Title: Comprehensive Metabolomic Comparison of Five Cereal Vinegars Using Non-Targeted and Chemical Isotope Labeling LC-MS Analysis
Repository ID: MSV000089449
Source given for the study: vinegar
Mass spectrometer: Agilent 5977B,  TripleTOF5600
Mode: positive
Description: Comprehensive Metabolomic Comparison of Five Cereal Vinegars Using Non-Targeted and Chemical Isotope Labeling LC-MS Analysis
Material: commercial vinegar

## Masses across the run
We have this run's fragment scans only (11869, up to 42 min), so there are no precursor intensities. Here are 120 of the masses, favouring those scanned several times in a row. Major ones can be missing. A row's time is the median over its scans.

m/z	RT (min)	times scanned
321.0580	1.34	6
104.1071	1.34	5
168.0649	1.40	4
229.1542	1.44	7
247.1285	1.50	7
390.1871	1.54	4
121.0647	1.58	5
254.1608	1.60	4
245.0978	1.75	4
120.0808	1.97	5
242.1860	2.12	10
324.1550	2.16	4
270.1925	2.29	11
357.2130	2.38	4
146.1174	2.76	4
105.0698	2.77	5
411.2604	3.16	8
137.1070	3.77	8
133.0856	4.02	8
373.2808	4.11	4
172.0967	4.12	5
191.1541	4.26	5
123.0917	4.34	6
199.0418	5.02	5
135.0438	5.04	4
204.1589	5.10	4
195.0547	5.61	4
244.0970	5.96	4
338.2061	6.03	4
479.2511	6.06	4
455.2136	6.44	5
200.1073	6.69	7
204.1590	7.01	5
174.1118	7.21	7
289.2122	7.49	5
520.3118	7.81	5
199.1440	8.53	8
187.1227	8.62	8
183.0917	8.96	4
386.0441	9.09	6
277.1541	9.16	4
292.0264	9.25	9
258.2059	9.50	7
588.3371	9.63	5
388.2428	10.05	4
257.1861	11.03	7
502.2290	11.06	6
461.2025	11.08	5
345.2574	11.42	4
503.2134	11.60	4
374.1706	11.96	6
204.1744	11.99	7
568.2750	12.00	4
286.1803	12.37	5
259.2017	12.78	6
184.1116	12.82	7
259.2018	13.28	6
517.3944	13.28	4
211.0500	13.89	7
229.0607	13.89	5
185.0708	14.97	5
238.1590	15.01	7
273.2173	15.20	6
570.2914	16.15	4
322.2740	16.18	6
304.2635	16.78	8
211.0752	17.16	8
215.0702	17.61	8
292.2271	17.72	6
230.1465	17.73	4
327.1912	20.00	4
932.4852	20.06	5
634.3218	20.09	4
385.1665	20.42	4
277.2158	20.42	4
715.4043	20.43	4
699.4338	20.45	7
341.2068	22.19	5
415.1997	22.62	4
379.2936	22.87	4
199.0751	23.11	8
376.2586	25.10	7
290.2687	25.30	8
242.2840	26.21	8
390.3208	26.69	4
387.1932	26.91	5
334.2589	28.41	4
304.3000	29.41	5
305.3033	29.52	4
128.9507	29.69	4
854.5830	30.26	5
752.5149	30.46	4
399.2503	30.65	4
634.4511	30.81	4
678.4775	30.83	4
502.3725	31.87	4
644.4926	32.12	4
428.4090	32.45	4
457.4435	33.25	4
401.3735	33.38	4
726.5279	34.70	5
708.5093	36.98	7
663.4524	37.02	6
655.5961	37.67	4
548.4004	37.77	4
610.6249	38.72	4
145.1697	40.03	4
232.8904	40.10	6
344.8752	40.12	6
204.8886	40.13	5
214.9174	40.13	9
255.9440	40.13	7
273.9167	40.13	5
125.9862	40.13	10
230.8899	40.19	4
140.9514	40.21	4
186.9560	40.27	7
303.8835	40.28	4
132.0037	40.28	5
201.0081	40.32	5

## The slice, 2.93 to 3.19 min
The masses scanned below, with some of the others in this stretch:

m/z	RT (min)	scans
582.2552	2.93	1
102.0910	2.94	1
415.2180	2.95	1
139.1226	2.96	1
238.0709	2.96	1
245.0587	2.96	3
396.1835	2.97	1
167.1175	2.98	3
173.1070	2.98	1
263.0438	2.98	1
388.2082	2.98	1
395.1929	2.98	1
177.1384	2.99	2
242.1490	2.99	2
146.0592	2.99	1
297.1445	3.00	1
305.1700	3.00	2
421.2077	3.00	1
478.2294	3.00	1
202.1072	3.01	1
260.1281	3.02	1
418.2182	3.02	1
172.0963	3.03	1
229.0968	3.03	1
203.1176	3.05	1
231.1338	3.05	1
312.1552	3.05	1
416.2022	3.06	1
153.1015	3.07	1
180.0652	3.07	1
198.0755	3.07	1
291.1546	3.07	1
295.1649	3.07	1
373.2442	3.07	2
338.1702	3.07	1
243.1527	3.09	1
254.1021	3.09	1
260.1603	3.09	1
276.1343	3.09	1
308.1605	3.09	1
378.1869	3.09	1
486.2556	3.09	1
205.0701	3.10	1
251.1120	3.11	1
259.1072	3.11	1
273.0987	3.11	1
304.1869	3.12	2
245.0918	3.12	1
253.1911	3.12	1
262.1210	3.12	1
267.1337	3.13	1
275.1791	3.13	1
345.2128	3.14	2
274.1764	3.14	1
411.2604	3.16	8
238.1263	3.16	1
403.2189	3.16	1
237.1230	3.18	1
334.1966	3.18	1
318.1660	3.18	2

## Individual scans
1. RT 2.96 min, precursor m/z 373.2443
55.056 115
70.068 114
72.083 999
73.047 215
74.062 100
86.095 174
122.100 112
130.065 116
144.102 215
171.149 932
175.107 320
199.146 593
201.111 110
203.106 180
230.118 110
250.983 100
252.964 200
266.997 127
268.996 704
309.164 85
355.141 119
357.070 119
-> Best ion formula, uncertain: C17H33N4O5+.

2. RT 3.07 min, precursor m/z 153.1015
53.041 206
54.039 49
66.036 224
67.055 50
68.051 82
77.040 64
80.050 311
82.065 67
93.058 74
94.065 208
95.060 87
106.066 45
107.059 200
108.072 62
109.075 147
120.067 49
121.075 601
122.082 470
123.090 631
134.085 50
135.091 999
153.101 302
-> Likely formula C8H12N2O ([M+H]+, ion C8H13N2O+).
Candidates for C8H12N2O [M+H]+, with the chance of each: 2-(3,6-dimethylpyrazin-2-yl)ethanol, Cc1cnc(C)c(CCO)n1 14%; CCc1cncc(CCO)n1 (in silico) 4%; Cc1cnc(CCO)c(C)n1 (in silico) 3%; CCc1cnc(CCO)cn1 (in silico) 3%; not listed 76%
Annotated peaks: 153.101 C8H13N2O+ (precursor); 135.091 C8H11N2+ (loss of H2O); 121.075 C7H9N2+ (loss of CH4O); 109.075 C6H9N2+ (loss of C2H4O); 106.066 C7H8N+ (loss of CH5NO); 95.060 C5H7N2+ (loss of C3H6O); 94.065 C6H8N+ (loss of C2H5NO); 82.065 C5H8N+ (loss of C3H5NO); 80.050 C5H6N+ (loss of C3H7NO); 77.040 C6H5+ (loss of C2H8N2O); 68.051 C4H6N+ (loss of C4H7NO); 67.055 C5H7+ (loss of C3H6N2O)

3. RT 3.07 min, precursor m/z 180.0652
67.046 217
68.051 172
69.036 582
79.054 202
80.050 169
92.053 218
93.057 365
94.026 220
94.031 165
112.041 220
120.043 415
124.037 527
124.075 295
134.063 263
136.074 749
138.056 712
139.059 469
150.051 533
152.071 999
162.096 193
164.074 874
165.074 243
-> Ion formula C9H10NO3+; adduct and structure open. This ion alone may not settle the call.

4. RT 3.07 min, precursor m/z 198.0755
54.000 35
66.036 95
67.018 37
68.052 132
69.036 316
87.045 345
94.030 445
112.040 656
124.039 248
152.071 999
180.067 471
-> Likely formula C9H11NO4 ([M+H]+, ion C9H12NO4+).
Annotated peaks: 180.067 C9H10NO3+ (loss of H2O); 152.071 C8H10NO2+ (loss of CH2O2); 124.039 C6H6NO2+ (loss of C3H6O2); 112.040 C5H6NO2+ (loss of C4H6O2); 94.030 C5H4NO+; 87.045 C4H7O2+

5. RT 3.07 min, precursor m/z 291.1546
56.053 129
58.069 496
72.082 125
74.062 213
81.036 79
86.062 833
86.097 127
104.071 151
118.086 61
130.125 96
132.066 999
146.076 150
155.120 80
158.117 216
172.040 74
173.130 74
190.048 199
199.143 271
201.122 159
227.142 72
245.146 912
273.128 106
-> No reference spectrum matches. Formula: undetermined. Low-mass fragments fit 132.066 C5H10NO3+, 118.086 C5H12NO2+, 104.071 C4H10NO2+, 86.097 C5H12N+, 72.082 C4H10N+.

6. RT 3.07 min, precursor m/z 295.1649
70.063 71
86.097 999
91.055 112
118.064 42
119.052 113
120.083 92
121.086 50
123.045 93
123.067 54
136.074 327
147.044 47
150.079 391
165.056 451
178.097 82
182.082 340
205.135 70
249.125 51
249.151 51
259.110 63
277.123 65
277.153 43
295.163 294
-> [M+H]+ of C15H22N2O4; a weak lead is H-Leu-Tyr-OH, CC(C)CC(N)C(=O)NC(Cc1ccc(O)cc1)C(=O)O or something close to it. Likely class: Carboxylic acids and derivatives.
Annotated peaks: 295.163 C15H23N2O4+ (precursor); 277.153 C15H21N2O3+ (loss of H2O); 249.125 C13H17N2O3+ (loss of C2H6O); 205.135 C12H17N2O+ (loss of C3H6O3); 182.082 C9H12NO3+; 147.044 C9H7O2+; 123.045 C7H7O2+; 121.086 C5H13O3+; 118.064 C8H8N+; 91.055 C7H7+; 86.097 C5H12N+

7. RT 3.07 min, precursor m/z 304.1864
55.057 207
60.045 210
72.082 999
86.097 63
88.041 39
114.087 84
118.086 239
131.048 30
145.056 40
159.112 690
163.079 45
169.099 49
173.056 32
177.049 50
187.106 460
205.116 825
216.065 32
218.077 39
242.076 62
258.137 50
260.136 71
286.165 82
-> Best ion formula, uncertain: C13H26N3O5+. This ion alone may not settle the call.
Annotated peaks: 159.112 C7H15N2O2+; 118.086 C5H12NO2+; 86.097 C5H12N+; 72.082 C4H10N+; 60.045 C2H6NO+

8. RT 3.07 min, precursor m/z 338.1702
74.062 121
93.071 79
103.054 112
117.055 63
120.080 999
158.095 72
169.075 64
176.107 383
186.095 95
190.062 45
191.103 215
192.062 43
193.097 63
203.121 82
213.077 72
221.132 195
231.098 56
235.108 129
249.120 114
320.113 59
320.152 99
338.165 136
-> Best ion formula, uncertain: C16H24N3O5+.
Candidates for C16H23N3O5 [M+H]+, with the chance of each: Thr-Phe-Ala, CC(NC(=O)C(Cc1ccccc1)NC(=O)C(N)C(C)O)C(=O)O 19%; Phe-Thr-Ala, CC(NC(=O)C(NC(=O)C(N)Cc1ccccc1)C(C)O)C(=O)O 8%; Ala-Phe-Thr, CC(N)C(=O)NC(Cc1ccccc1)C(=O)NC(C(=O)O)C(C)O 7%; Phe-Ala-Thr, CC(NC(=O)C(N)Cc1ccccc1)C(=O)NC(C(=O)O)C(C)O 3%; not listed 63%
Annotated peaks: 235.108 C12H15N2O3+; 231.098 C9H15N2O5+; 213.077 C10H13O5+; 193.097 C10H13N2O2+; 192.062 C5H10N3O5+; 191.103 C7H15N2O4+; 190.062 C9H8N3O2+; 176.107 C11H14NO+; 169.075 C11H9N2+; 158.095 C11H12N+; 120.080 C8H10N+; 117.055 C5H9O3+; 103.054 C8H7+; 93.071 C7H9+

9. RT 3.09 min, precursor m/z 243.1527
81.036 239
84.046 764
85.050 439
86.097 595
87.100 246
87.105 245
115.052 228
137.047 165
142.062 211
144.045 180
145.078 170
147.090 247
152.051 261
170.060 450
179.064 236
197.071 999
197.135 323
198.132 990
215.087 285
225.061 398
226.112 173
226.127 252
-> Best ion formula, uncertain: C11H20N3O3+. What was isolated is the M+1 isotope of that ion.

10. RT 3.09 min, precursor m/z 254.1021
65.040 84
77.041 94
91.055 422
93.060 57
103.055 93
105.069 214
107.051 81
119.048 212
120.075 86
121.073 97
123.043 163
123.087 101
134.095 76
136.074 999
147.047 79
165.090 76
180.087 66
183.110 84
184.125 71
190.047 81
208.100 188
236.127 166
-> Ion formula C12H16NO5+; adduct and structure open. Likely class: Carboxylic acids and derivatives.
Annotated peaks: 165.090 C10H13O2+ (loss of C2H3NO3); 134.095 C9H12N+; 105.069 C8H9+; 103.055 C8H7+; 91.055 C7H7+

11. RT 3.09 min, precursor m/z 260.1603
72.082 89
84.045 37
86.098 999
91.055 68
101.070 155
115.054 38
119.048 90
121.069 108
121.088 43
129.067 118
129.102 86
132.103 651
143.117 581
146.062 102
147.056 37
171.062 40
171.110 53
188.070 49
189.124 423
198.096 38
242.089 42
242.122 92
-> Likely formula C11H21N3O4 ([M+H]+, ion C11H22N3O4+). Likely class: Polypeptides.
Candidates for C11H21N3O4 [M+H]+, with the chance of each: Ala-Gly-Leu, CC(C)CC(NC(=O)CNC(=O)C(C)N)C(=O)O 26%; Ala-Gly-Ile, CCC(C)C(NC(=O)CNC(=O)C(C)N)C(=O)O 7%; not listed 67%
Annotated peaks: 189.124 C8H17N2O3+ (loss of C3H5NO); 143.117 C7H15N2O+; 132.103 C6H14NO2+; 129.102 C6H13N2O+; 129.067 C5H9N2O2+; 101.070 C4H9N2O+; 91.055 C7H7+; 72.082 C4H10N+

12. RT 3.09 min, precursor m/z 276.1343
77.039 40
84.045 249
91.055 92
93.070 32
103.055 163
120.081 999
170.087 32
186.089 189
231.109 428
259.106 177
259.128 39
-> Ion formula C14H18N3O3+; adduct and structure open.
Annotated peaks: 120.081 C8H10N+; 103.055 C8H7+; 91.055 C7H7+; 84.045 C4H6NO+

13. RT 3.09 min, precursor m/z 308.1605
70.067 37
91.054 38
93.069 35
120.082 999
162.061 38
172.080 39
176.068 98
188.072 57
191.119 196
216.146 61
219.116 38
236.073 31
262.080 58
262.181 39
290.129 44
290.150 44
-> Likely formula C15H21N3O4 ([M+H]+, ion C15H22N3O4+).
Candidates for C15H21N3O4 [M+H]+, with the chance of each: Phe-Ala-Ala, CC(NC(=O)C(C)NC(=O)C(N)Cc1ccccc1)C(=O)O 19%; H-Ala-Phe-Ala-OH, CC(N)C(=O)NC(Cc1ccccc1)C(=O)NC(C)C(=O)O 15%; not listed 66%
Annotated peaks: 290.150 C15H20N3O3+ (loss of H2O); 191.119 C11H15N2O+; 188.072 C11H10NO2+; 176.068 C5H10N3O4+; 120.082 C8H10N+

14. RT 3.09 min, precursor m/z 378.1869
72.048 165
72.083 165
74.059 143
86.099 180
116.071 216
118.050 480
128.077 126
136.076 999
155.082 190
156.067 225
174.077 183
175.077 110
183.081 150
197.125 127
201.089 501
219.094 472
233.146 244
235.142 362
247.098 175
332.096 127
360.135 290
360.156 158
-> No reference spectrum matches. Formula: undetermined. Low-mass fragments fit 118.050 C4H8NO3+, 116.071 C5H10NO2+, 74.059 C3H8NO+.

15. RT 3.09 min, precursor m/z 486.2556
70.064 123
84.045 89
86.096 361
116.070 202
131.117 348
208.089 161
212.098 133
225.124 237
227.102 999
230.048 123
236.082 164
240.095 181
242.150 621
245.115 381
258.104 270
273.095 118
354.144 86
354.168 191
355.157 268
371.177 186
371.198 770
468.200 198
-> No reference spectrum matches. Formula: undetermined. Low-mass fragments fit 116.070 C5H10NO2+, 86.096 C5H12N+, 84.045 C4H6NO+, 70.064 C4H8N+.

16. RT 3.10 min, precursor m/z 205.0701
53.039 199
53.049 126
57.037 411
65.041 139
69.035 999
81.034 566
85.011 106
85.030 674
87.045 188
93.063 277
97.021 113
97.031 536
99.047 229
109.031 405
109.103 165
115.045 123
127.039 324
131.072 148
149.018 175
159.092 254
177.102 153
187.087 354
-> Best ion formula, uncertain: C8H13O6+. The call may need more than this one scan. Some main peaks are unassigned, so the spectrum may be mixed.

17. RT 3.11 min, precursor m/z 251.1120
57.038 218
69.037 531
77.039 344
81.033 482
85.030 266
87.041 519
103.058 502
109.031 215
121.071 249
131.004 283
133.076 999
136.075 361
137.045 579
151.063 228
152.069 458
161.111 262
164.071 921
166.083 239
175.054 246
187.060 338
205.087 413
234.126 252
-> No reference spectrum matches. Formula: undetermined. Low-mass fragments fit 133.076 C8H9N2+, 77.039 C6H5+.

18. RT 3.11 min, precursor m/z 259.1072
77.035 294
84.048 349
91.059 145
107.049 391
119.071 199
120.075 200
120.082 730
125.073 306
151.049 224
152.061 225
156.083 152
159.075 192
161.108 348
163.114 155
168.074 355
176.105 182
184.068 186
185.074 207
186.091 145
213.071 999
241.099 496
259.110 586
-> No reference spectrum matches. Formula: undetermined. Precursor loses H2O to 241.099.

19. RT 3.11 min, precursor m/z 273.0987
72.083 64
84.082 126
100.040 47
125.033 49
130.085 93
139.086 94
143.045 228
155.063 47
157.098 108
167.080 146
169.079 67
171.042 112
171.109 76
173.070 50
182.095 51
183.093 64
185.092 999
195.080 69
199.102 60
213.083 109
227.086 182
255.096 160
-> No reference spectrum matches. Formula candidates: C11H18N2O4P+ 0.14. Low-mass fragments fit 143.045 C5H7N2O3+.

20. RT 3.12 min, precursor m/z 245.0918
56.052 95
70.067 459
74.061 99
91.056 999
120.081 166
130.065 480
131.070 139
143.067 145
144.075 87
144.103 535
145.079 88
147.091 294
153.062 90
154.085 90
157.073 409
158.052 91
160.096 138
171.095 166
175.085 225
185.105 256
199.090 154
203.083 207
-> Likely formula C13H12N2O3 ([M+H]+, ion C13H13N2O3+).

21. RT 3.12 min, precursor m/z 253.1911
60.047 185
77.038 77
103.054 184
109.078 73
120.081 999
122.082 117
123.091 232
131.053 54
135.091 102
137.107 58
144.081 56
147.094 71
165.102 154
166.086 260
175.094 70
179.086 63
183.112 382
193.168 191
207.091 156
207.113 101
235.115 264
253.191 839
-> Ion formula C14H25N2O2+; adduct and structure open.
Annotated peaks: 253.191 C14H25N2O2+ (precursor); 183.112 C9H15N2O2+ (loss of C5H10); 166.086 C9H12NO2+ (loss of C5H13N); 165.102 C9H13N2O+ (loss of C5H12O); 137.107 C8H13N2+; 135.091 C8H11N2+; 123.091 C7H11N2+; 120.081 C8H10N+; 103.054 C8H7+; 77.038 C6H5+

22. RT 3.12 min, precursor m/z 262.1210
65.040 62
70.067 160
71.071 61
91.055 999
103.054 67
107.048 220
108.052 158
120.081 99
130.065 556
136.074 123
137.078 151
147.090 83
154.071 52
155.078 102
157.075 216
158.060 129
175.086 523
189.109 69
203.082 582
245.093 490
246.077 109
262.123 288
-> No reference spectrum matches. Formula: undetermined. Low-mass fragments fit 130.065 C9H8N+, 120.081 C8H10N+, 103.054 C8H7+, 91.055 C7H7+.

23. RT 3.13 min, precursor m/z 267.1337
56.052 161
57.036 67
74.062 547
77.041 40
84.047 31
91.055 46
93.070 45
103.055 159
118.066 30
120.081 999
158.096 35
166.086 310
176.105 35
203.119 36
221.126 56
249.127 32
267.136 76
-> [M+H]+ of C13H18N2O4: H-Thr-Phe-OH, CC(O)C(N)C(=O)NC(Cc1ccccc1)C(=O)O, or an isomer much like it. Likely class: Carboxylic acids and derivatives.
Annotated peaks: 267.136 C13H19N2O4+ (precursor); 166.086 C9H12NO2+; 120.081 C8H10N+; 103.055 C8H7+; 93.070 C7H9+; 91.055 C7H7+

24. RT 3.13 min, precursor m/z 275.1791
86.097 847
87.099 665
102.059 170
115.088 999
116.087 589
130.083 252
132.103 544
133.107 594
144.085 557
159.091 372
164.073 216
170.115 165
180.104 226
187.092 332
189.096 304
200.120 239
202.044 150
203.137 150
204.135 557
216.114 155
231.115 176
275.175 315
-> Ion formula C12H24N3O4+; adduct and structure open. What was isolated is the M+1 isotope of that ion.

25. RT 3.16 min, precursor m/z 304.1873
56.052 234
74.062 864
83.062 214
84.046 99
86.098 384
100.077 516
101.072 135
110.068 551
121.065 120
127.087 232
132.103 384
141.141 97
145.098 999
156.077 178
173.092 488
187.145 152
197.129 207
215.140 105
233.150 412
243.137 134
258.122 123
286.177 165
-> Likely formula C13H25N3O5 ([M+H]+, ion C13H26N3O5+).
Annotated peaks: 286.177 C13H24N3O4+ (loss of H2O); 233.150 C10H21N2O4+ (loss of C3H5NO); 215.140 C10H19N2O3+ (loss of C3H7NO2); 197.129 C10H17N2O2+; 187.145 C9H19N2O2+; 173.092 C7H13N2O3+; 156.077 C6H10N3O2+; 145.098 C6H13N2O2+; 132.103 C6H14NO2+; 127.087 C6H11N2O+; 121.065 C8H9O+; 101.072 C4H9N2O+; 100.077 C5H10NO+; 86.098 C5H12N+; 84.046 C4H6NO+; 83.062 C4H7N2+

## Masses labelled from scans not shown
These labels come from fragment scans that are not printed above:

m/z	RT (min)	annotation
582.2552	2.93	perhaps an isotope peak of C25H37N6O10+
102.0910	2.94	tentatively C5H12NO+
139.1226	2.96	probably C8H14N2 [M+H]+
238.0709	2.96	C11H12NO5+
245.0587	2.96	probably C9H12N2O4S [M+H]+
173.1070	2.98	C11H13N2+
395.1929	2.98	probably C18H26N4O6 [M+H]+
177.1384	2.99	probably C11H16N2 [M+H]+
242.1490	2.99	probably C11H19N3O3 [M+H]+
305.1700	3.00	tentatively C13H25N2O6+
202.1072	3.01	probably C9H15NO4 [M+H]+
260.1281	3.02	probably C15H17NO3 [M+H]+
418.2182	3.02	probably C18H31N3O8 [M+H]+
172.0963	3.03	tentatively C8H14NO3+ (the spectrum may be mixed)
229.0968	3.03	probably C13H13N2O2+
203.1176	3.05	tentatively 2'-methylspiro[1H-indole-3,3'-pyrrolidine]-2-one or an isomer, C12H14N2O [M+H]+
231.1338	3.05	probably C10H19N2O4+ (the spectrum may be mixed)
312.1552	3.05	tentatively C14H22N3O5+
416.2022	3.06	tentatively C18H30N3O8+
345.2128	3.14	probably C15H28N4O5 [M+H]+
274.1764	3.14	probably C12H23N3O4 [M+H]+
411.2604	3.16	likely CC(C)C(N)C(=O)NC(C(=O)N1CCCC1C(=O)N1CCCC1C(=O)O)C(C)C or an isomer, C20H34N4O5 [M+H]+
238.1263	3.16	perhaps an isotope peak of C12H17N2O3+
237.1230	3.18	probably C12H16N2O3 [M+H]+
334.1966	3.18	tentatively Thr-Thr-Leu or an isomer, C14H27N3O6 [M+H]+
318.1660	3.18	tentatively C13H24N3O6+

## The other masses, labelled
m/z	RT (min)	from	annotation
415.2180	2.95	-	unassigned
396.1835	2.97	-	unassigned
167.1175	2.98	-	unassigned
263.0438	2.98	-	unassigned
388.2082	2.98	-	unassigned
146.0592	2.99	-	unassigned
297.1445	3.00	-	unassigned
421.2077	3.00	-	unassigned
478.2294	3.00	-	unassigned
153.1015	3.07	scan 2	probably C8H12N2O [M+H]+
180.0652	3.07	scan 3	probably C9H10NO3+
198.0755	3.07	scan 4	probably C9H11NO4 [M+H]+
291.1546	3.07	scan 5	unassigned
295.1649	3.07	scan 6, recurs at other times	tentatively H-Leu-Tyr-OH or an isomer, C15H22N2O4 [M+H]+ (perhaps background, or a peak's tail)
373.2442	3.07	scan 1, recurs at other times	tentatively C17H33N4O5+ (perhaps background, or a peak's tail)
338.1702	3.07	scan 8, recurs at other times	tentatively C16H24N3O5+ (perhaps background, or a peak's tail)
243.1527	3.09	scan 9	perhaps an isotope peak of C11H20N3O3+
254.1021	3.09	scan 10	C12H16NO5+
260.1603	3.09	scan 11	probably C11H21N3O4 [M+H]+
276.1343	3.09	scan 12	C14H18N3O3+
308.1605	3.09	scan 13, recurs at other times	probably C15H21N3O4 [M+H]+ (perhaps background, or a peak's tail)
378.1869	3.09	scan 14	unassigned
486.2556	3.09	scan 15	unassigned
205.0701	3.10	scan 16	tentatively C8H13O6+ (the spectrum may be mixed)
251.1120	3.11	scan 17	unassigned
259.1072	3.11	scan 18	unassigned
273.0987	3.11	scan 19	unassigned
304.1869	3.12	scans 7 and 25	probably C13H25N3O5 [M+H]+
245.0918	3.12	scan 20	probably C13H12N2O3 [M+H]+
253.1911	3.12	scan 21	C14H25N2O2+
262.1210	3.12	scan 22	unassigned
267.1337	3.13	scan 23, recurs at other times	H-Thr-Phe-OH or an isomer, C13H18N2O4 [M+H]+ (perhaps background, or a peak's tail)
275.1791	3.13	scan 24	perhaps an isotope peak of C12H24N3O4+
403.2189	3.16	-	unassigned